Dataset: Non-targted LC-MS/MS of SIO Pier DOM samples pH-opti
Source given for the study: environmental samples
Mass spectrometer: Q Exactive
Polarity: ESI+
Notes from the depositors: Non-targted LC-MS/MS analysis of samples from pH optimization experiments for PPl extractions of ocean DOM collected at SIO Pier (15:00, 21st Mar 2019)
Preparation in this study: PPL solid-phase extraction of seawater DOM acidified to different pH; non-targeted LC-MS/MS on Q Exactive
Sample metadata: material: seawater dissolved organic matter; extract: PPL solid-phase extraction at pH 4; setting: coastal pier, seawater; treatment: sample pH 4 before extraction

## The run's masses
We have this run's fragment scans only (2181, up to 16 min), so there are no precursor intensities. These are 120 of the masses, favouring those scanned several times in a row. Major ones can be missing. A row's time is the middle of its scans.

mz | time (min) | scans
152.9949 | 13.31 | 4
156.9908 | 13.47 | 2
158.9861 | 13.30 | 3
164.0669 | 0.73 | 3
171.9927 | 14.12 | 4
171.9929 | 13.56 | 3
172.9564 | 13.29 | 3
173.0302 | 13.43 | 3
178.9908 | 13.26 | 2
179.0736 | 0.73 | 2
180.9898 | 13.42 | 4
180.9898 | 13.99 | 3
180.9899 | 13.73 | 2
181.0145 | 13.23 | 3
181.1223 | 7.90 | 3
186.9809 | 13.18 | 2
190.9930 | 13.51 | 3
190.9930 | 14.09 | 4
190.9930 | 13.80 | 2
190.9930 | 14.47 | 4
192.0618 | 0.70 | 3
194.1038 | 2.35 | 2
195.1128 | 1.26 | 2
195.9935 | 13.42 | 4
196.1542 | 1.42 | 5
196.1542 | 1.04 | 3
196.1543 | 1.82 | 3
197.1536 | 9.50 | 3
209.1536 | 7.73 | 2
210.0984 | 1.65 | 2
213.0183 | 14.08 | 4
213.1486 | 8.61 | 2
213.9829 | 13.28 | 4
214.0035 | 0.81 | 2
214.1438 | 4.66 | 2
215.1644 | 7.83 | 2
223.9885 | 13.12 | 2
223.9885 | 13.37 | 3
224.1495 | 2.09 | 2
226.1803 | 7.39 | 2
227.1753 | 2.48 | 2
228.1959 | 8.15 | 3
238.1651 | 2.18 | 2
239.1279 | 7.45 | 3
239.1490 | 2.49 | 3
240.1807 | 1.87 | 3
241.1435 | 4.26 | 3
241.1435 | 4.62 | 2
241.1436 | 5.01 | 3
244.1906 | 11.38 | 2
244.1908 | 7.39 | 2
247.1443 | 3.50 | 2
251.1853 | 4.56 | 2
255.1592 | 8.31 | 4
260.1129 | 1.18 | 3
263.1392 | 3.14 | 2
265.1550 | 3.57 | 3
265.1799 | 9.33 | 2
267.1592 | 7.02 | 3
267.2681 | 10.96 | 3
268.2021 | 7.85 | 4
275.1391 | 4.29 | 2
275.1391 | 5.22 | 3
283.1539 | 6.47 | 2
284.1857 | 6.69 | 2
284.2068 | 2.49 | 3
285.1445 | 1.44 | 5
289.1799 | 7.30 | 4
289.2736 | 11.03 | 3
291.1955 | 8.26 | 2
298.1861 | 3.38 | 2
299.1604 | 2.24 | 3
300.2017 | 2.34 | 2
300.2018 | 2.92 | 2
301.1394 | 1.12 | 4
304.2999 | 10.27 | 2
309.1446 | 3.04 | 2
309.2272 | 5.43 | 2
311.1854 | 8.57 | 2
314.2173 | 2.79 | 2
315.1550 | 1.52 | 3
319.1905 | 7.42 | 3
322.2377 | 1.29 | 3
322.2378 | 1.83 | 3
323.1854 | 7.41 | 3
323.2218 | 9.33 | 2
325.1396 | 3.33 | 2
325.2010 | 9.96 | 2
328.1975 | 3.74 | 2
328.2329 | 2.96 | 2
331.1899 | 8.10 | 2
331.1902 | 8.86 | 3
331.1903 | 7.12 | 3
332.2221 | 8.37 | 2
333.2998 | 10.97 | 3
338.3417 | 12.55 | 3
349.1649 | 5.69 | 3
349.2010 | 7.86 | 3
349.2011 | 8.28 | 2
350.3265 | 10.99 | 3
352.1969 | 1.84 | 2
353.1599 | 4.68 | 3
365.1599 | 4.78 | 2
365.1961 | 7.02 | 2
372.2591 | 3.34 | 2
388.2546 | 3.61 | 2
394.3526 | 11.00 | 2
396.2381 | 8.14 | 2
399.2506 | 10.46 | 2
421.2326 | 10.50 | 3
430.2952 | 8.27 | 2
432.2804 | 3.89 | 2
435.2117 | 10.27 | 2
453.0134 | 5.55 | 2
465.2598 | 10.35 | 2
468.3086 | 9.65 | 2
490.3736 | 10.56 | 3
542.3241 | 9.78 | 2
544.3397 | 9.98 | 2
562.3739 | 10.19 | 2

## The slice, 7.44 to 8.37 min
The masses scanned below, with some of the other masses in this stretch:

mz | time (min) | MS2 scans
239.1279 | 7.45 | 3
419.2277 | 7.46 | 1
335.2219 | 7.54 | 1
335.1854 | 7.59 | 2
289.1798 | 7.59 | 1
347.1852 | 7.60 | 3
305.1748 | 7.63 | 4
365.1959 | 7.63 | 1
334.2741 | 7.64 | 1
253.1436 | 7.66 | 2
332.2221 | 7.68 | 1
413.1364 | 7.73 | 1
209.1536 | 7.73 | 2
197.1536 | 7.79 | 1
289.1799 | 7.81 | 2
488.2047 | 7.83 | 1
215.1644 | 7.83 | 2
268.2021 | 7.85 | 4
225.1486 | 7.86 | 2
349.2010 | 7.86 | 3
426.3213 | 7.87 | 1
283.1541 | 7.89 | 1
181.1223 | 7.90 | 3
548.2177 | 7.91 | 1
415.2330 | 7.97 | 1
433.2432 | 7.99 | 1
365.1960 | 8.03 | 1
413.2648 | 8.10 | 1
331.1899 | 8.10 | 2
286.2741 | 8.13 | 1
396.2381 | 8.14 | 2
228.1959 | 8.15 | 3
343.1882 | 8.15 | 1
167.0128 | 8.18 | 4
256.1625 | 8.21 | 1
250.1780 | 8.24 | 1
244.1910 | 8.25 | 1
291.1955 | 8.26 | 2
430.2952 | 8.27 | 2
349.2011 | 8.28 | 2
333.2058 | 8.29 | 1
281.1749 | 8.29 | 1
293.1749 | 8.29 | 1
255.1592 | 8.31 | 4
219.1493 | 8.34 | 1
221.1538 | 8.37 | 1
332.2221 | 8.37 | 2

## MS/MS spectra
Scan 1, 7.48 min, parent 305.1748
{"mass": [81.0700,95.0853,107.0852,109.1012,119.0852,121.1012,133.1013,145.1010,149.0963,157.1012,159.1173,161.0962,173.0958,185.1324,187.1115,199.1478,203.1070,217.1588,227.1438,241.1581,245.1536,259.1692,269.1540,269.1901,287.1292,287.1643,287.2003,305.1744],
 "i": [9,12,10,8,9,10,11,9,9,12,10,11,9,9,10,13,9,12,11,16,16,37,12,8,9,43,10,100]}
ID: Composition C18H25O4+; not identified further. (p = 1.00).
Assigned peaks: m/z 81.0700 C6H9+; m/z 95.0853 C7H11+; m/z 107.0852 C8H11+; m/z 109.1012 C8H13+; m/z 119.0852 C9H11+; m/z 121.1012 C9H13+; m/z 133.1013 C10H13+; m/z 145.1010 C11H13+; m/z 149.0963 C10H13O+; m/z 157.1012 C12H13+; m/z 159.1173 C12H15+; m/z 161.0962 C11H13O+; m/z 173.0958 C12H13O+; m/z 185.1324 C14H17+; m/z 187.1115 C13H15O+; m/z 199.1478 C15H19+; m/z 203.1070 C13H15O2+; m/z 217.1588 C15H21O+; m/z 227.1438 C16H19O+; m/z 241.1581 C17H21O+; m/z 245.1536 C16H21O2+; m/z 259.1692 C17H23O2+; m/z 269.1540 C18H21O2+; m/z 287.1643 C18H23O3+; m/z 305.1744 C18H25O4+ precursor

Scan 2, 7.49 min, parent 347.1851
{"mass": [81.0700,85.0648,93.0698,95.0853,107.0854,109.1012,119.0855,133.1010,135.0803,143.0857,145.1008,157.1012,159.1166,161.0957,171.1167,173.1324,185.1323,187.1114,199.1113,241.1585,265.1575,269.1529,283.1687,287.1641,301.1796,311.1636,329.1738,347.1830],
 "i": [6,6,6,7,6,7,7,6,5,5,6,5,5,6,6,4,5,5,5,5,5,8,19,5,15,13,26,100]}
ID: Composition C20H27O5+; not identified further. (p = 1.00).
Assigned peaks: m/z 81.0700 C6H9+; m/z 85.0648 C5H9O+; m/z 93.0698 C7H9+; m/z 95.0853 C7H11+; m/z 107.0854 C8H11+; m/z 109.1012 C8H13+; m/z 119.0855 C9H11+; m/z 133.1010 C10H13+; m/z 135.0803 C9H11O+; m/z 143.0857 C11H11+; m/z 145.1008 C11H13+; m/z 157.1012 C12H13+; m/z 159.1166 C12H15+; m/z 161.0957 C11H13O+; m/z 171.1167 C13H15+; m/z 173.1324 C13H17+; m/z 185.1323 C14H17+; m/z 187.1114 C13H15O+; m/z 199.1113 C14H15O+; m/z 241.1585 C17H21O+; m/z 269.1529 C18H21O2+; m/z 283.1687 C19H23O2+; m/z 287.1641 C18H23O3+; m/z 301.1796 C19H25O3+; m/z 311.1636 C20H23O3+; m/z 329.1738 C20H25O4+; m/z 347.1830 C20H27O5+ precursor

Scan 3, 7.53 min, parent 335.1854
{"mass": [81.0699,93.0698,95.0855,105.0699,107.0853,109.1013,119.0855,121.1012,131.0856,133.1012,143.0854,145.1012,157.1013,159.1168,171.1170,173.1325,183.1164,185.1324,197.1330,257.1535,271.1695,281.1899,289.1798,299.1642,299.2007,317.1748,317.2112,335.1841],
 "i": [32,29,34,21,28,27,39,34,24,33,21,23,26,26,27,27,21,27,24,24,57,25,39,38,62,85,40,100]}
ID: Composition C19H27O5+; not identified further. (p = 1.00).
Assigned peaks: m/z 81.0699 C6H9+; m/z 93.0698 C7H9+; m/z 95.0855 C7H11+; m/z 105.0699 C8H9+; m/z 107.0853 C8H11+; m/z 109.1013 C8H13+; m/z 119.0855 C9H11+; m/z 121.1012 C9H13+; m/z 131.0856 C10H11+; m/z 133.1012 C10H13+; m/z 143.0854 C11H11+; m/z 145.1012 C11H13+; m/z 157.1013 C12H13+; m/z 159.1168 C12H15+; m/z 171.1170 C13H15+; m/z 173.1325 C13H17+; m/z 183.1164 C14H15+; m/z 185.1324 C14H17+; m/z 197.1330 C15H17+; m/z 257.1535 C17H21O2+; m/z 271.1695 C18H23O2+; m/z 289.1798 C18H25O3+; m/z 299.1642 C19H23O3+; m/z 317.1748 C19H25O4+; m/z 335.1841 C19H27O5+ precursor

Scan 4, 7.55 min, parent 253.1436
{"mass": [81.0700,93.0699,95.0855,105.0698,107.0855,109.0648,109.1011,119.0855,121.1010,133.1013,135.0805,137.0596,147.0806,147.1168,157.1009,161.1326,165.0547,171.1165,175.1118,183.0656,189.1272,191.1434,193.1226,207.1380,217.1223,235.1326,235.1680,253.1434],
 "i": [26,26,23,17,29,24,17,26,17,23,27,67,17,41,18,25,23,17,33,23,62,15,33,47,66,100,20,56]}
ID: C14H21O4+; most likely C14H20O4 as [M+H]+. No structure assigned. (p = 0.89).
Assigned peaks: m/z 81.0700 C6H9+; m/z 93.0699 C7H9+; m/z 95.0855 C7H11+; m/z 105.0698 C8H9+; m/z 107.0855 C8H11+; m/z 109.0648 C7H9O+; m/z 109.1011 C8H13+; m/z 119.0855 C9H11+; m/z 121.1010 C9H13+; m/z 133.1013 C10H13+; m/z 135.0805 C9H11O+; m/z 137.0596 C8H9O2+; m/z 147.0806 C10H11O+; m/z 147.1168 C11H15+; m/z 157.1009 C12H13+; m/z 161.1326 C12H17+; m/z 165.0547 C9H9O3+; m/z 171.1165 C13H15+; m/z 175.1118 C12H15O+; m/z 183.0656 C9H11O4+; m/z 189.1272 C13H17O+; m/z 191.1434 C13H19O+; m/z 193.1226 C12H17O2+; m/z 207.1380 C13H19O2+; m/z 217.1223 C14H17O2+; m/z 235.1326 C14H19O3+; m/z 253.1434 C14H21O4+ precursor

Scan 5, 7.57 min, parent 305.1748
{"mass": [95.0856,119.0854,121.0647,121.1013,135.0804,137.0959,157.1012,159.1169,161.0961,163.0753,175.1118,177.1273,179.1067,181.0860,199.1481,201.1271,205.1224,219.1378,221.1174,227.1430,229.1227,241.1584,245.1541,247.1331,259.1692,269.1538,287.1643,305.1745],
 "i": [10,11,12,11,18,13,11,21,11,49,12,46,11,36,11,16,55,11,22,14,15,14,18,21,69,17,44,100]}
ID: Composition C18H25O4+; not identified further. (p = 1.00).
Assigned peaks: m/z 95.0856 C7H11+; m/z 119.0854 C9H11+; m/z 121.0647 C8H9O+; m/z 121.1013 C9H13+; m/z 135.0804 C9H11O+; m/z 137.0959 C9H13O+; m/z 157.1012 C12H13+; m/z 159.1169 C12H15+; m/z 161.0961 C11H13O+; m/z 163.0753 C10H11O2+; m/z 175.1118 C12H15O+; m/z 177.1273 C12H17O+; m/z 179.1067 C11H15O2+; m/z 181.0860 C10H13O3+; m/z 199.1481 C15H19+; m/z 201.1271 C14H17O+; m/z 205.1224 C13H17O2+; m/z 219.1378 C14H19O2+; m/z 221.1174 C13H17O3+; m/z 227.1430 C16H19O+; m/z 229.1227 C15H17O2+; m/z 241.1584 C17H21O+; m/z 245.1541 C16H21O2+; m/z 247.1331 C15H19O3+; m/z 259.1692 C17H23O2+; m/z 269.1538 C18H21O2+; m/z 287.1643 C18H23O3+; m/z 305.1745 C18H25O4+ precursor

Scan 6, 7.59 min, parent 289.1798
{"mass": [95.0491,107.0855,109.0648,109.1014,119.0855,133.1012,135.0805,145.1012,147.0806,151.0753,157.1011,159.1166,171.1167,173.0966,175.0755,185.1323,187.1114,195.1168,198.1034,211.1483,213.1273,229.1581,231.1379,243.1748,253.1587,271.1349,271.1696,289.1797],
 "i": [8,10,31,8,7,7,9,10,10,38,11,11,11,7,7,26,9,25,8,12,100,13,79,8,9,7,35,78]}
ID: Composition C18H25O3+; not identified further. (p = 0.99).
Assigned peaks: m/z 95.0491 C6H7O+; m/z 107.0855 C8H11+; m/z 109.0648 C7H9O+; m/z 109.1014 C8H13+; m/z 119.0855 C9H11+; m/z 133.1012 C10H13+; m/z 135.0805 C9H11O+; m/z 145.1012 C11H13+; m/z 147.0806 C10H11O+; m/z 151.0753 C9H11O2+; m/z 157.1011 C12H13+; m/z 159.1166 C12H15+; m/z 171.1167 C13H15+; m/z 173.0966 C12H13O+; m/z 175.0755 C11H11O2+; m/z 185.1323 C14H17+; m/z 187.1114 C13H15O+; m/z 195.1168 C15H15+; m/z 211.1483 C16H19+; m/z 213.1273 C15H17O+; m/z 229.1581 C16H21O+; m/z 231.1379 C15H19O2+; m/z 243.1748 C17H23O+; m/z 253.1587 C18H21O+; m/z 271.1696 C18H23O2+; m/z 289.1797 C18H25O3+ precursor

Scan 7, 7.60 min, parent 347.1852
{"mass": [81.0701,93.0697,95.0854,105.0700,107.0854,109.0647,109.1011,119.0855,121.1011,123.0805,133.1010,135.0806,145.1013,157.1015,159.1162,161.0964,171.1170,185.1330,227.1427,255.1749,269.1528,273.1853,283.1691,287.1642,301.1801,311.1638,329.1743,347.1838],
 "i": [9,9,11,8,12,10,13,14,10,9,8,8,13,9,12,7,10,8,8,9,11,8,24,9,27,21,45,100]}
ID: Composition C20H27O5+; not identified further. (p = 0.99).
Assigned peaks: m/z 81.0701 C6H9+; m/z 93.0697 C7H9+; m/z 95.0854 C7H11+; m/z 105.0700 C8H9+; m/z 107.0854 C8H11+; m/z 109.0647 C7H9O+; m/z 109.1011 C8H13+; m/z 119.0855 C9H11+; m/z 121.1011 C9H13+; m/z 123.0805 C8H11O+; m/z 133.1010 C10H13+; m/z 135.0806 C9H11O+; m/z 145.1013 C11H13+; m/z 157.1015 C12H13+; m/z 159.1162 C12H15+; m/z 161.0964 C11H13O+; m/z 171.1170 C13H15+; m/z 185.1330 C14H17+; m/z 227.1427 C16H19O+; m/z 255.1749 C18H23O+; m/z 269.1528 C18H21O2+; m/z 273.1853 C18H25O2+; m/z 283.1691 C19H23O2+; m/z 287.1642 C18H23O3+; m/z 301.1801 C19H25O3+; m/z 311.1638 C20H23O3+; m/z 329.1743 C20H25O4+; m/z 347.1838 C20H27O5+ precursor

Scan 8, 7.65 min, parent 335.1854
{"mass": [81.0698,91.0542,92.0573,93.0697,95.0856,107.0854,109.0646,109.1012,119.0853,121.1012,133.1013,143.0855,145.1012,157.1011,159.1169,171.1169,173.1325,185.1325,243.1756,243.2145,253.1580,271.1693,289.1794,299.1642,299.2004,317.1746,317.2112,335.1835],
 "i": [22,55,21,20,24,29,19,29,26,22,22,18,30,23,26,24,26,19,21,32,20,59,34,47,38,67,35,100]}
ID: Composition C19H27O5+; not identified further. (p = 1.00).
Assigned peaks: m/z 81.0698 C6H9+; m/z 91.0542 C7H7+; m/z 93.0697 C7H9+; m/z 95.0856 C7H11+; m/z 107.0854 C8H11+; m/z 109.0646 C7H9O+; m/z 109.1012 C8H13+; m/z 119.0853 C9H11+; m/z 121.1012 C9H13+; m/z 133.1013 C10H13+; m/z 143.0855 C11H11+; m/z 145.1012 C11H13+; m/z 157.1011 C12H13+; m/z 159.1169 C12H15+; m/z 171.1169 C13H15+; m/z 173.1325 C13H17+; m/z 185.1325 C14H17+; m/z 253.1580 C18H21O+; m/z 271.1693 C18H23O2+; m/z 289.1794 C18H25O3+; m/z 299.1642 C19H23O3+; m/z 317.1746 C19H25O4+; m/z 335.1835 C19H27O5+ precursor

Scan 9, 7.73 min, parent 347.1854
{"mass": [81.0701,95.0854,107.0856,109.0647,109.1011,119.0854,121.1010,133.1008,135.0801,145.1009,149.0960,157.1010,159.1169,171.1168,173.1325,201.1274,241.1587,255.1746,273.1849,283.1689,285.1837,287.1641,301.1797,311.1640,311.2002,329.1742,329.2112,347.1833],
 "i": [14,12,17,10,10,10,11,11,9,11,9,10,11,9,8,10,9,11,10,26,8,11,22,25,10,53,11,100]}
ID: Formula only (level 4): ion C20H27O5+; adduct uncertain.
Assigned peaks: m/z 81.0701 C6H9+; m/z 95.0854 C7H11+; m/z 107.0856 C8H11+; m/z 109.0647 C7H9O+; m/z 109.1011 C8H13+; m/z 119.0854 C9H11+; m/z 121.1010 C9H13+; m/z 133.1008 C10H13+; m/z 135.0801 C9H11O+; m/z 145.1009 C11H13+; m/z 149.0960 C10H13O+; m/z 157.1010 C12H13+; m/z 159.1169 C12H15+; m/z 171.1168 C13H15+; m/z 173.1325 C13H17+; m/z 201.1274 C14H17O+; m/z 241.1587 C17H21O+; m/z 255.1746 C18H23O+; m/z 273.1849 C18H25O2+; m/z 283.1689 C19H23O2+; m/z 287.1641 C18H23O3+; m/z 301.1797 C19H25O3+; m/z 311.1640 C20H23O3+; m/z 329.1742 C20H25O4+; m/z 347.1833 C20H27O5+ precursor

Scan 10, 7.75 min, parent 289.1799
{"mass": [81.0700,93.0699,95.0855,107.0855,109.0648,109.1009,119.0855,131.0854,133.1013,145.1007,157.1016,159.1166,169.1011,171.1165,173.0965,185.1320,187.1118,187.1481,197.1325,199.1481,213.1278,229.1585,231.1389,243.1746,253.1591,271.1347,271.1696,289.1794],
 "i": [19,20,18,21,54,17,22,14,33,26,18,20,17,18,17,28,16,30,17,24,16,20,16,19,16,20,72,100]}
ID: Composition C18H25O3+; not identified further. (p = 0.99).
Candidates for C18H24O3 [M+H]+, with the chance of each: CC(=O)C=CC=C(C)C=CC1=C(C)C(=O)C(O)CC1(C)C (4%); CC12CC3CC1CC1(C=CC(=O)C(C)(CCC(=O)O)C31)C2 (4%); CC12CCC3C4CCC(=O)C=C4CCC3C1CCC(=O)O2 (3%); other (89%)
Assigned peaks: m/z 81.0700 C6H9+; m/z 93.0699 C7H9+; m/z 95.0855 C7H11+; m/z 107.0855 C8H11+; m/z 109.0648 C7H9O+; m/z 109.1009 C8H13+; m/z 119.0855 C9H11+; m/z 131.0854 C10H11+; m/z 133.1013 C10H13+; m/z 145.1007 C11H13+; m/z 157.1016 C12H13+; m/z 159.1166 C12H15+; m/z 169.1011 C13H13+; m/z 171.1165 C13H15+; m/z 173.0965 C12H13O+; m/z 185.1320 C14H17+; m/z 187.1118 C13H15O+; m/z 187.1481 C14H19+; m/z 197.1325 C15H17+; m/z 199.1481 C15H19+; m/z 213.1278 C15H17O+; m/z 229.1585 C16H21O+; m/z 243.1746 C17H23O+; m/z 253.1591 C18H21O+; m/z 271.1696 C18H23O2+; m/z 289.1794 C18H25O3+ precursor

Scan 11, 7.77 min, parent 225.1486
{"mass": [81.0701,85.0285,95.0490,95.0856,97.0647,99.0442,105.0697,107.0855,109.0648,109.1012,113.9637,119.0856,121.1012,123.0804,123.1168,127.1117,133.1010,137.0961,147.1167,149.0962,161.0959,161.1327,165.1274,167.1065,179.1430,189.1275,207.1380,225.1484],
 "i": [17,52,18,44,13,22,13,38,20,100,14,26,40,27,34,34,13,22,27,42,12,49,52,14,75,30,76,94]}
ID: C13H21O3+; most likely C13H20O3 as [M+H]+. No structure assigned. (p = 0.87).
Assigned peaks: m/z 81.0701 C6H9+; m/z 85.0285 C4H5O2+; m/z 95.0490 C6H7O+; m/z 95.0856 C7H11+; m/z 97.0647 C6H9O+; m/z 99.0442 C5H7O2+; m/z 105.0697 C8H9+; m/z 107.0855 C8H11+; m/z 109.0648 C7H9O+; m/z 109.1012 C8H13+; m/z 119.0856 C9H11+; m/z 121.1012 C9H13+; m/z 123.0804 C8H11O+; m/z 123.1168 C9H15+; m/z 127.1117 C8H15O+; m/z 133.1010 C10H13+; m/z 137.0961 C9H13O+; m/z 147.1167 C11H15+; m/z 149.0962 C10H13O+; m/z 161.0959 C11H13O+; m/z 161.1327 C12H17+; m/z 165.1274 C11H17O+; m/z 167.1065 C10H15O2+; m/z 179.1430 C12H19O+; m/z 189.1275 C13H17O+; m/z 207.1380 C13H19O2+; m/z 225.1484 C13H21O3+ precursor

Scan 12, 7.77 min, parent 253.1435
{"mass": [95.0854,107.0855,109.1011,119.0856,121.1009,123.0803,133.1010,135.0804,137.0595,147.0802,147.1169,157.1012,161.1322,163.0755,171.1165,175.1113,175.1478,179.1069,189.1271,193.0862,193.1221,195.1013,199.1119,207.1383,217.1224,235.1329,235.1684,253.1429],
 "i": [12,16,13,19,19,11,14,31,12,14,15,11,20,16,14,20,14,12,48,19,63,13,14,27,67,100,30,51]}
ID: C14H21O4+; most likely C14H20O4 as [M+H]+. No structure assigned. (p = 0.90).
Assigned peaks: m/z 95.0854 C7H11+; m/z 107.0855 C8H11+; m/z 109.1011 C8H13+; m/z 119.0856 C9H11+; m/z 121.1009 C9H13+; m/z 123.0803 C8H11O+; m/z 133.1010 C10H13+; m/z 135.0804 C9H11O+; m/z 137.0595 C8H9O2+; m/z 147.0802 C10H11O+; m/z 147.1169 C11H15+; m/z 157.1012 C12H13+; m/z 161.1322 C12H17+; m/z 163.0755 C10H11O2+; m/z 171.1165 C13H15+; m/z 175.1113 C12H15O+; m/z 175.1478 C13H19+; m/z 179.1069 C11H15O2+; m/z 189.1271 C13H17O+; m/z 193.0862 C11H13O3+; m/z 193.1221 C12H17O2+; m/z 195.1013 C11H15O3+; m/z 199.1119 C14H15O+; m/z 207.1383 C13H19O2+; m/z 217.1224 C14H17O2+; m/z 235.1329 C14H19O3+; m/z 253.1429 C14H21O4+ precursor

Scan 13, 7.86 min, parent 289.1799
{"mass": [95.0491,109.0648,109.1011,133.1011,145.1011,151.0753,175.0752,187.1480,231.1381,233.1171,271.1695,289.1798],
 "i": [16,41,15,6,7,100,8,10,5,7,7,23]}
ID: Composition C18H25O3+; not identified further. (p = 1.00).
Assigned peaks: m/z 95.0491 C6H7O+; m/z 109.0648 C7H9O+; m/z 109.1011 C8H13+; m/z 133.1011 C10H13+; m/z 145.1011 C11H13+; m/z 151.0753 C9H11O2+; m/z 175.0752 C11H11O2+; m/z 187.1480 C14H19+; m/z 231.1381 C15H19O2+; m/z 233.1171 C14H17O3+; m/z 271.1695 C18H23O2+; m/z 289.1798 C18H25O3+ precursor

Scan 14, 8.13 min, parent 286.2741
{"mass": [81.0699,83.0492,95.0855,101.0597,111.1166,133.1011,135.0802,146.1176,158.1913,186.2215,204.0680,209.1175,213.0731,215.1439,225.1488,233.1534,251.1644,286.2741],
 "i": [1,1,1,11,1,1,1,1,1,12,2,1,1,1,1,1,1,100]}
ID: C17H36NO2+; most likely C17H36NO2 as [M]+. No structure assigned. (p = 0.85). Likely class: Fatty Acyls.
Candidates for C17H36NO2 [M]+, with the chance of each: CCCCCCCCCC[N+](C)(C)CCCCC(=O)O (in silico) (19%); other (81%)
Assigned peaks: m/z 81.0699 C6H9+; m/z 83.0492 C5H7O+; m/z 95.0855 C7H11+; m/z 101.0597 C5H9O2+; m/z 111.1166 C8H15+; m/z 133.1011 C10H13+; m/z 146.1176 C7H16NO2+; m/z 186.2215 C12H28N+; m/z 286.2741 C17H36NO2+ precursor

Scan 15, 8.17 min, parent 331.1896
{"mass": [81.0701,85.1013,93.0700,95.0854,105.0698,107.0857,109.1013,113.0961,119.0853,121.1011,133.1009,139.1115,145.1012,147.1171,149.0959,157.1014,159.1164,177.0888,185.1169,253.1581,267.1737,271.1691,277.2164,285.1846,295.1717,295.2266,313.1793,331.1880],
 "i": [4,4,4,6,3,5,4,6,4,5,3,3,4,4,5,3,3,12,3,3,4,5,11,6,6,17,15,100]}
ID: Precursor loses H2O to 313.1793, CH2O2 to 285.1846, C2H4O2 to 271.1691, CH2O2 + H2O to 267.1737. Fragments with one fitting formula: 159.1164 C12H15+, 157.1014 C12H13+, 149.0959 C10H13O+, 147.1171 C11H15+, 145.1012 C11H13+, 139.1115 C9H15O+, 133.1009 C10H13+, 121.1011 C9H13+, 119.0853 C9H11+, 113.0961 C7H13O+, 109.1013 C8H13+, 107.0857 C8H11+, 105.0698 C8H9+, 95.0854 C7H11+, 93.0700 C7H9+, 85.1013 C6H13+, 81.0701 C6H9+.

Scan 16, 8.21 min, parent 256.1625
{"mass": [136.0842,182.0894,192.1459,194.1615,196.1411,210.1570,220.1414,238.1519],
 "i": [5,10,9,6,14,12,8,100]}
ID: Composition C14H23O4+; not identified further. What was isolated is the M+1 isotope of that ion.

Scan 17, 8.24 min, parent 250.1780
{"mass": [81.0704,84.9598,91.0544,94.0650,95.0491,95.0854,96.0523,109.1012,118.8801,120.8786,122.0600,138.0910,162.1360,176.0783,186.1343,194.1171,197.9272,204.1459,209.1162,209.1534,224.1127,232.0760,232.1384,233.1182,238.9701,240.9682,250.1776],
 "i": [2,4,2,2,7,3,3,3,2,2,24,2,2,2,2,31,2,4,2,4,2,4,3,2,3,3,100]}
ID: Composition C13H25NNaO2+; not identified further. This ion alone may not settle the call.

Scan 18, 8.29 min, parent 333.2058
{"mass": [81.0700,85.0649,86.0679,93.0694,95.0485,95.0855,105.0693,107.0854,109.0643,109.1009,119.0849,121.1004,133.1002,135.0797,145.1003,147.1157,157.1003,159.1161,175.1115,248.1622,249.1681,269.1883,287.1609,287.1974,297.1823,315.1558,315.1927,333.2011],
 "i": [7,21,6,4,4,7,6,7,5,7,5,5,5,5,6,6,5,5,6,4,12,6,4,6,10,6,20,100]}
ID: Fragments with one fitting formula: 109.1009 C8H13+, 109.0643 C7H9O+, 107.0854 C8H11+, 95.0855 C7H11+, 93.0694 C7H9+, 85.0649 C5H9O+, 81.0700 C6H9+.

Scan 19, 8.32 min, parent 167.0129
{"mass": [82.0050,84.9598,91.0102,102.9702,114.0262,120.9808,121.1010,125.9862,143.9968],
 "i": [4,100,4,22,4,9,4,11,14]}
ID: Likely inorganic or metal-containing ion. (p = 0.80)

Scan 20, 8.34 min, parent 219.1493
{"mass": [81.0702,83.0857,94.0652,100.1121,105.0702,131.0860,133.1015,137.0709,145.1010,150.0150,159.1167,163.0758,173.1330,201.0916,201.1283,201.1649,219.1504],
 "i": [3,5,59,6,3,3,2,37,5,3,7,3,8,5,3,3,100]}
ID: [M+H]+ of C13H18N2O, probably 1-cyclohexyl-3-phenylurea, O=C(Nc1ccccc1)NC1CCCCC1. (p = 0.77). Likely class: Benzene and substituted derivatives.
Candidates for C13H18N2O [M+H]+, with the chance of each: 1-cyclohexyl-3-phenylurea, O=C(Nc1ccccc1)NC1CCCCC1 (77%); other (23%)
Assigned peaks: m/z 81.0702 C6H9+; m/z 83.0857 C6H11+; m/z 94.0652 C6H8N+; m/z 100.1121 C6H14N+; m/z 105.0702 C8H9+; m/z 131.0860 C10H11+; m/z 133.1015 C10H13+; m/z 137.0709 C7H9N2O+; m/z 145.1010 C11H13+; m/z 159.1167 C12H15+; m/z 219.1504 C13H19N2O+ precursor

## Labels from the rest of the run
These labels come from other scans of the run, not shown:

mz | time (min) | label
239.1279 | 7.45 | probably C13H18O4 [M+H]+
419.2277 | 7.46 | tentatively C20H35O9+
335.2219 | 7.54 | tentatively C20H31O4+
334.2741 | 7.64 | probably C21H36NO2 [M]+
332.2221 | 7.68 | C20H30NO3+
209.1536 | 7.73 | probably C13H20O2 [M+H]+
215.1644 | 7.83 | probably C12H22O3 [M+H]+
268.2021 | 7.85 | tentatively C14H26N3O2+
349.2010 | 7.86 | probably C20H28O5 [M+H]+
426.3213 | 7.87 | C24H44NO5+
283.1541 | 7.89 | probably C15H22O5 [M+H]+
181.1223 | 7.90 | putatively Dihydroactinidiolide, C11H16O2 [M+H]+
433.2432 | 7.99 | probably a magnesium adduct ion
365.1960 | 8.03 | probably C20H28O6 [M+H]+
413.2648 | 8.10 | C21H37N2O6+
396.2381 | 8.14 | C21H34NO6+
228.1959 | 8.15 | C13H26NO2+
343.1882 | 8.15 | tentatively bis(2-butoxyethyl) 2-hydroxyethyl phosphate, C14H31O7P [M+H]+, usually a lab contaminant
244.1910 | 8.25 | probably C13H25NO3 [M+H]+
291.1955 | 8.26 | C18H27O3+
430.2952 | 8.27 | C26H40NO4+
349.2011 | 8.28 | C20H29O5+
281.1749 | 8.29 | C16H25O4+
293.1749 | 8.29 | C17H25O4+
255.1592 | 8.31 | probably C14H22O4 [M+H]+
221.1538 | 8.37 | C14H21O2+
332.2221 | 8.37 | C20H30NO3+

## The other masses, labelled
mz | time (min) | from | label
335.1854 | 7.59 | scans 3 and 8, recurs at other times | C19H27O5+ (perhaps background, or a peak's tail)
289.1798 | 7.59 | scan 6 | C18H25O3+
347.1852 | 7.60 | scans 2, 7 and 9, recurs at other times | C20H27O5+ (perhaps background, or a peak's tail)
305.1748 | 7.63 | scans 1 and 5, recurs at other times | C18H25O4+ (perhaps background, or a peak's tail)
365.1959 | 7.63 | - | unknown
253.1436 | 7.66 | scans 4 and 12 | probably C14H20O4 [M+H]+
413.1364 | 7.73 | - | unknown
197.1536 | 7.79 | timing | probably [M+H-H2O]+ of the molecule that gives 215.1644 (C12H22O3)
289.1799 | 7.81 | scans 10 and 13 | C18H25O3+
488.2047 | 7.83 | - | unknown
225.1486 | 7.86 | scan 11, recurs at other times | probably C13H20O3 [M+H]+ (perhaps background, or a peak's tail)
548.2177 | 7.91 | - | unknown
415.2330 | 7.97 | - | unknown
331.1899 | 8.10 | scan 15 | unknown
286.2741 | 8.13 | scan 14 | probably C17H36NO2 [M]+
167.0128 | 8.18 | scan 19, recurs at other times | probably an inorganic or metal-containing ion (perhaps background, or a peak's tail)
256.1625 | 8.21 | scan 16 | perhaps an isotope peak of C14H23O4+
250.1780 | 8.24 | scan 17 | probably C13H25NNaO2+
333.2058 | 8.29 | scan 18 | unknown
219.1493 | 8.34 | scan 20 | likely 1-cyclohexyl-3-phenylurea, C13H18N2O [M+H]+

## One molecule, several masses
- At 7.83 min, 2 masses probably come from one molecule, C12H22O3: 215.1644 [M+H]+ and 197.1536 [M+H-H2O]+.